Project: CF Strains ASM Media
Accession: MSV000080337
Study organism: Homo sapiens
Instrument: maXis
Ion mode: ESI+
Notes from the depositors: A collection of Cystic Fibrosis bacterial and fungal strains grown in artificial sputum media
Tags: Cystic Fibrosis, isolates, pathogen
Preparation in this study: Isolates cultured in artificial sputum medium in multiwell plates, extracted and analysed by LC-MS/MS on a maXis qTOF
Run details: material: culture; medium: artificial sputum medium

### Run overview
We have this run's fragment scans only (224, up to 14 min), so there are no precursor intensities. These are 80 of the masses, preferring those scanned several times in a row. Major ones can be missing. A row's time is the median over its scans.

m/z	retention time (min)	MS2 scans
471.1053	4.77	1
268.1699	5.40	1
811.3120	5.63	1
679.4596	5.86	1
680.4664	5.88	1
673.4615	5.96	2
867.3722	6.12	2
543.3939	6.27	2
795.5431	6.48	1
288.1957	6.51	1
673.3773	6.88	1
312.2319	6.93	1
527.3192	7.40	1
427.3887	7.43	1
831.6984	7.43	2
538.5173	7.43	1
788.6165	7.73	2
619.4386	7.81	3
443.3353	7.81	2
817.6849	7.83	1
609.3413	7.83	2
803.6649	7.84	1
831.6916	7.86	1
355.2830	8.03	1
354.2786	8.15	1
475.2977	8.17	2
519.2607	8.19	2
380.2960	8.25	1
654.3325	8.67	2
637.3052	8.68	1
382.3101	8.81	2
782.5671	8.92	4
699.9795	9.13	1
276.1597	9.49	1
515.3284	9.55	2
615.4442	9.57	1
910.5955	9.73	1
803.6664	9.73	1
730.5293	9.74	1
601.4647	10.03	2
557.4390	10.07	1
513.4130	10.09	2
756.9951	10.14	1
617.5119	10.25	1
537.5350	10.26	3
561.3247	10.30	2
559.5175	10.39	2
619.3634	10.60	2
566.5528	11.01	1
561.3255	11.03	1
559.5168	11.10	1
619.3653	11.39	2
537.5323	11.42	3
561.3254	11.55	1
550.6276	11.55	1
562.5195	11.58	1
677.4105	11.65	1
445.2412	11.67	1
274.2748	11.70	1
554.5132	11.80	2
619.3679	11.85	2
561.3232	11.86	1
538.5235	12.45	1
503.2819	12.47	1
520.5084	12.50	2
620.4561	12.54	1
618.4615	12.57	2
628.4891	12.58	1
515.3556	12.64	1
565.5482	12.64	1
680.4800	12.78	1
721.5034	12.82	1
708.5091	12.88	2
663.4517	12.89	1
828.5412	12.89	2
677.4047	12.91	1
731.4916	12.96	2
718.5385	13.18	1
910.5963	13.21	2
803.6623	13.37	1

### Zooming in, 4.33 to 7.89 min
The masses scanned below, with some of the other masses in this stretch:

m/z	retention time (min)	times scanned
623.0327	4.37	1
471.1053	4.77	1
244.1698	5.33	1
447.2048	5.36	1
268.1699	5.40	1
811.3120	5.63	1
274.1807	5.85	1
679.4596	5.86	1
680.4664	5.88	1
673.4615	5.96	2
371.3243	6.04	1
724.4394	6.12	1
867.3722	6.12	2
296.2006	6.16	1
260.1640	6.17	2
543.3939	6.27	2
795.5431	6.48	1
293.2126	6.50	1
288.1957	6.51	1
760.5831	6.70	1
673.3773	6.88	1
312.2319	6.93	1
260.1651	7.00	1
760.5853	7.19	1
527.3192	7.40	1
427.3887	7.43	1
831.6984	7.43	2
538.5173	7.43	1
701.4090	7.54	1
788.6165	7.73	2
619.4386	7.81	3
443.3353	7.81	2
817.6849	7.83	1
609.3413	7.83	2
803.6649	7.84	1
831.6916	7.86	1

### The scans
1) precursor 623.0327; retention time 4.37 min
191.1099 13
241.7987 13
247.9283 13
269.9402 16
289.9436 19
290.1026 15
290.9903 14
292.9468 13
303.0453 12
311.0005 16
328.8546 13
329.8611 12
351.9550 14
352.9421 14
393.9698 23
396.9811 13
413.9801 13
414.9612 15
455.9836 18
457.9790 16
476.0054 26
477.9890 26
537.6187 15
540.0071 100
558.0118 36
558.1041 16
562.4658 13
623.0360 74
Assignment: No confident match or formula.

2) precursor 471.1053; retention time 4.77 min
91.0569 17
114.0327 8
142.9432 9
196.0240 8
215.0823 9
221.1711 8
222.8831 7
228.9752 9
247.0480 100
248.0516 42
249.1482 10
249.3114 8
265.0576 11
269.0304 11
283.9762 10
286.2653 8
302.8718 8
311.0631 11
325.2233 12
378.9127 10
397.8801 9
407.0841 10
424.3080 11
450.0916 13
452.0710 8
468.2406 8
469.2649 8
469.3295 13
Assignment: Best ion formula, uncertain: C26H16N4NaO4+. This ion alone may not settle the call.

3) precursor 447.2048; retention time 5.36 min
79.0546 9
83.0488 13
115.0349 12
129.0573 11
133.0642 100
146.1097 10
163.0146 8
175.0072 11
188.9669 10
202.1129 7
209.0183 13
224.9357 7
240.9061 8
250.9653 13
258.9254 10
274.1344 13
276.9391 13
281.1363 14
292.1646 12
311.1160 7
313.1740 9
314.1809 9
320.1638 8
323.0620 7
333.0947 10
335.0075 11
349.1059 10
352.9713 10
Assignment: Best ion formula, uncertain: C24H31O8+. This scan alone may not settle the call.
Ranked candidates for C24H30O8 [M+H]+:
CC=Cc1cc(OC)c(OC(C)C(OC(C)=O)c2cc(OC)c(O)c(OC)c2)c(OC)c1 0.05
Cc1cccc(C(=O)C(O)(C(=O)c2cccc(C)c2C)C(O)C(O)C(O)C(O)CO)c1C 0.05
CCc1ccc(C(=O)C(O)(C(=O)c2ccc(CC)cc2)C(O)C(O)C(O)C(O)CO)cc1 0.04
none of these 0.86
Peaks:
79.0546 C6H7+
83.0488 C5H7O+
133.0642 C9H9O+
281.1363 C15H21O5+
333.0947 C17H17O7+
349.1059 C21H17O5+

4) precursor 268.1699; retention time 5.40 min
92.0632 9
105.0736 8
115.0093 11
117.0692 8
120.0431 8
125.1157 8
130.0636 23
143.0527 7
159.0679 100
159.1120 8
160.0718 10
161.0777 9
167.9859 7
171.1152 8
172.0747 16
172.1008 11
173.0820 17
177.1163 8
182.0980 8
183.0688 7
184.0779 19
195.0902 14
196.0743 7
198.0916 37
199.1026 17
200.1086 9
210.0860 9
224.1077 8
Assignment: Likely formula C18H21NO ([M+H]+, ion C18H22NO+).
Peaks:
117.0692 C9H9+
120.0431 C7H6NO+
172.0747 C11H10NO+ (loss of C7H12)
182.0980 C13H12N+ (loss of C5H10O)
196.0743 C13H10NO+ (loss of C5H12)
198.0916 C13H12NO+ (loss of C5H10)
200.1086 C13H14NO+ (loss of C5H8)
224.1077 C15H14NO+ (loss of C3H8)

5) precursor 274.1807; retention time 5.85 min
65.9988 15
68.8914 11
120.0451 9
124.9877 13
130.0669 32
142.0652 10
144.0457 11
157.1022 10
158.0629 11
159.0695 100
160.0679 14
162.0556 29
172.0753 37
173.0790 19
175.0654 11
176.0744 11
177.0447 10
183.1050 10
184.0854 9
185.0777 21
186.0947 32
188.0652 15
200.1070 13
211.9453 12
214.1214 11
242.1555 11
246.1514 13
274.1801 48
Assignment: Likely formula C17H23NO2 ([M+H]+, ion C17H24NO2+). Much of the strong signal is not assigned to this ion.

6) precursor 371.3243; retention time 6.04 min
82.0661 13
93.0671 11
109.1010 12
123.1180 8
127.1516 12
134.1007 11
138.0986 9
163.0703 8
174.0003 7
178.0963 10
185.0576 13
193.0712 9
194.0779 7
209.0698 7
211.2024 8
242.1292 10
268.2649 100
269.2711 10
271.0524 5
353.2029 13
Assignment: Ion formula C21H43N2O3+; adduct and structure open. This scan alone may not settle the call.
Peaks:
82.0661 C5H8N+
93.0671 C2H9N2O2+
109.1010 C8H13+
123.1180 C9H15+
268.2649 C17H34NO+

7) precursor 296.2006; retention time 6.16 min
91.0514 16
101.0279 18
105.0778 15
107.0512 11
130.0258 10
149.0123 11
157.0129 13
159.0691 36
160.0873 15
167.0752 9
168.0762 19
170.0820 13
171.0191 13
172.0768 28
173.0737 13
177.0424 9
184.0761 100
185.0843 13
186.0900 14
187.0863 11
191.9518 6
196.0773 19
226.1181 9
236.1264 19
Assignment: Formula candidates: C20H26NO+ 0.81. The first would be C20H25NO as [M+H]+. Assuming C20H26NO+: assigned product ions: 196.0773 C13H10NO+, 186.0900 C12H12NO+, 184.0761 C12H10NO+, 172.0768 C11H10NO+.

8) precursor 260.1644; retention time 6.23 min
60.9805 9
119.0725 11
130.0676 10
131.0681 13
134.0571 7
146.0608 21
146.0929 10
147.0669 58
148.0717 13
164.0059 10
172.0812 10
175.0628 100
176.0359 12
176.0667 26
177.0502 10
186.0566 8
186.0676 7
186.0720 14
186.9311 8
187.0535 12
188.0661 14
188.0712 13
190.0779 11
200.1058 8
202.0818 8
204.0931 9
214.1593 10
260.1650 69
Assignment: [M+H]+ of C16H21NO2; probably 2-heptyl-3-hydroxy-4(1H)-Quinolone, CCCCCCCc1nc2ccccc2c(O)c1O or a near isomer. Class: Quinolines and derivatives.
Ranked candidates for C16H21NO2 [M+H]+:
2-heptyl-3-hydroxy-4(1H)-Quinolone, CCCCCCCc1nc2ccccc2c(O)c1O 0.43
none of these 0.57
Peaks:
146.0608 C9H8NO+
188.0712 C11H10NO2+ (loss of C5H12)
200.1058 C13H14NO+ (loss of C3H8O)
214.1593 C15H20N+ (loss of CH2O2)
260.1650 C16H22NO2+ (precursor)

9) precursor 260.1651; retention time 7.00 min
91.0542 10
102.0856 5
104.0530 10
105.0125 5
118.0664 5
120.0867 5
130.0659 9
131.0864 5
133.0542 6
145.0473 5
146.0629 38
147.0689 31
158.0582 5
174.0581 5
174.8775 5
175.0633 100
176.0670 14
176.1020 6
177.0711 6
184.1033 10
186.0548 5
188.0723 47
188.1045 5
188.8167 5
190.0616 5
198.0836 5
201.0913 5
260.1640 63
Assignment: Likely formula C16H21NO2 ([M+H]+, ion C16H22NO2+). This scan alone may not settle the call.
Ranked candidates for C16H21NO2 [M+H]+:
2-heptyl-3-hydroxy-4(1H)-Quinolone, CCCCCCCc1nc2ccccc2c(O)c1O 0.45
6-hexyl-4-hydroxy-3-methyl-1H-quinolin-2-one, CCCCCCc1ccc2[nH]c(=O)c(C)c(O)c2c1 0.05
4-heptyl-3-hydroxy-1H-quinolin-2-one, CCCCCCCc1c(O)c(=O)[nH]c2ccccc12 0.03
none of these 0.47
Peaks:
91.0542 C7H7+
118.0664 C8H8N+
130.0659 C9H8N+
131.0864 C10H11+
188.0723 C11H10NO2+ (loss of C5H12)
201.0913 C13H13O2+ (loss of C3H9N)
260.1640 C16H22NO2+ (precursor)

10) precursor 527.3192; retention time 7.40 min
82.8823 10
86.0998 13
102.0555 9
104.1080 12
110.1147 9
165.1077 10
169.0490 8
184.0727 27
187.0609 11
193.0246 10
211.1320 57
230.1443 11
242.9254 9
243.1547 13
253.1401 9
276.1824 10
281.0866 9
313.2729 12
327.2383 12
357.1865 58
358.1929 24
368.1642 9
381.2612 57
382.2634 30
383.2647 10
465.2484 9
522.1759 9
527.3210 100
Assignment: Neutral losses: C6H10O4 to 381.2612. By mass alone: 104.1080 C5H14NO+, 102.0555 C4H8NO2+. Commonly read as 104.1080 (choline), though other structures fit.

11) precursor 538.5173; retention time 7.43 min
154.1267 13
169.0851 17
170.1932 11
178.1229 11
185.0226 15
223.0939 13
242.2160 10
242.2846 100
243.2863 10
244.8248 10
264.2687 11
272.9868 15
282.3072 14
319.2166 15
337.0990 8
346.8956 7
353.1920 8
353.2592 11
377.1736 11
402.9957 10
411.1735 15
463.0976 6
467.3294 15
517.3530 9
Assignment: Best ion formula, uncertain: C34H68NO3+. This scan alone may not settle the call.

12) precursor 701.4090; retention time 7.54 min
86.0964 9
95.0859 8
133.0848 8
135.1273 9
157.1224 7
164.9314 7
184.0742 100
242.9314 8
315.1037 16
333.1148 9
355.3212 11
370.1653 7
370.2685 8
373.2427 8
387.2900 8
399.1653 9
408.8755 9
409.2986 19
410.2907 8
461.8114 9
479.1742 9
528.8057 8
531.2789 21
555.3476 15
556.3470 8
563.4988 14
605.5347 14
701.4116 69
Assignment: Neutral losses: C6H10O4 to 555.3476. By mass alone: 95.0859 C7H11+, 86.0964 C5H12N+.

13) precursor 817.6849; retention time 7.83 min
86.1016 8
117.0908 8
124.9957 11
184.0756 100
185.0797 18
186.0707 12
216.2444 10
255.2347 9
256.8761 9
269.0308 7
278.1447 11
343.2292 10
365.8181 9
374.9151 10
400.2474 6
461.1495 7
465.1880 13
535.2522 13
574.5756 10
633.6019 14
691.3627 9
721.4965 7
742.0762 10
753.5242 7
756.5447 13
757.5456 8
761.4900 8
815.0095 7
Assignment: Best ion formula, uncertain: C46H94N2O7P+. This scan alone may not settle the call.
Peaks:
117.0908 C6H13O2+
184.0756 C12H10NO+

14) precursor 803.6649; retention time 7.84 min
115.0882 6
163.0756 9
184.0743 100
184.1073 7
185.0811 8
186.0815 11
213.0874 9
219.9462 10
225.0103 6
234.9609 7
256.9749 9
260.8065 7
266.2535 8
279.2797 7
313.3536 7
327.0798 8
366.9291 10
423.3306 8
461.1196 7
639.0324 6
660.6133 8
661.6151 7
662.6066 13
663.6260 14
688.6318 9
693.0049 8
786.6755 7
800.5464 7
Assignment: Best ion formula, uncertain: C45H92N2O7P+.
Peaks:
163.0756 C10H11O2+
185.0811 C9H13O4+
279.2797 C18H35N2+
662.6066 C42H80NO4+

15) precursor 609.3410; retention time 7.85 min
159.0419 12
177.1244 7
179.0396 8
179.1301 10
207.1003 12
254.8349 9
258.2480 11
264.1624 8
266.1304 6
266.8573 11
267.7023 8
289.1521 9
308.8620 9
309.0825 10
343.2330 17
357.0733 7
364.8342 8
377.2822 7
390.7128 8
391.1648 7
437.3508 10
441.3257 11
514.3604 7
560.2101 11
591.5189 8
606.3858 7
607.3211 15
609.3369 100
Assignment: Best ion formula, uncertain: C34H50NaO8+. This ion alone may not settle the call.

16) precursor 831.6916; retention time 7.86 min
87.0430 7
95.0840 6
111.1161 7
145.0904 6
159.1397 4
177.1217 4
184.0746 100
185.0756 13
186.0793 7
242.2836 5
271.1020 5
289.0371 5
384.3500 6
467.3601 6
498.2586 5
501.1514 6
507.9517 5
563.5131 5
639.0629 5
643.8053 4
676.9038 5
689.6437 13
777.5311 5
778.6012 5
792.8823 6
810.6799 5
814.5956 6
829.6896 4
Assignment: Best ion formula, uncertain: C47H96N2O7P+. This scan alone may not settle the call.
Peaks:
87.0430 C4H7O2+
111.1161 C8H15+
242.2836 C16H36N+
467.3601 C23H52N2O5P+

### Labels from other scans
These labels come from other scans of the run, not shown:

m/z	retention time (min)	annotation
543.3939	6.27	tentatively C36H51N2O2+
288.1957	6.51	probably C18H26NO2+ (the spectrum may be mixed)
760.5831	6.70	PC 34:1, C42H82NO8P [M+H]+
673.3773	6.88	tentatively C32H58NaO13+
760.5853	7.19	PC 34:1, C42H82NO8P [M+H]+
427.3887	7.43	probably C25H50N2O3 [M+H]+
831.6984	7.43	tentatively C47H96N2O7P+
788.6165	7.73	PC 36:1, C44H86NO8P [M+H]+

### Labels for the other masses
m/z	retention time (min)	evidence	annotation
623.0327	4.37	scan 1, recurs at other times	unknown (perhaps background, or a peak's tail)
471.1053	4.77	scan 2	tentatively C26H16N4NaO4+
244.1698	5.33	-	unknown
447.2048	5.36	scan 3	tentatively C24H31O8+
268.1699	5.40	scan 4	probably C18H21NO [M+H]+
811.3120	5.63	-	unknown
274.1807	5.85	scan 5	probably C17H23NO2 [M+H]+ (the spectrum may be mixed)
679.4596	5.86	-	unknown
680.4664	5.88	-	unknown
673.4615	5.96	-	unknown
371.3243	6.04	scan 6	probably C21H43N2O3+
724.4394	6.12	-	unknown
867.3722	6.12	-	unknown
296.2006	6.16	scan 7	unknown
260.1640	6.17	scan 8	likely 2-heptyl-3-hydroxy-4(1H)-Quinolone or an isomer, C16H21NO2 [M+H]+
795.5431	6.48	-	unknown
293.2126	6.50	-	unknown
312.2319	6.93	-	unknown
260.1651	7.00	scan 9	probably C16H21NO2 [M+H]+
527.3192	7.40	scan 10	unknown
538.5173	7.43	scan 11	tentatively C34H68NO3+
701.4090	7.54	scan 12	unknown
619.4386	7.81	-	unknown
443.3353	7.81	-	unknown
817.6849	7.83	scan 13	tentatively C46H94N2O7P+
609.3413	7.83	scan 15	tentatively C34H50NaO8+
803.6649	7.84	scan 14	tentatively C45H92N2O7P+
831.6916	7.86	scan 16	tentatively C47H96N2O7P+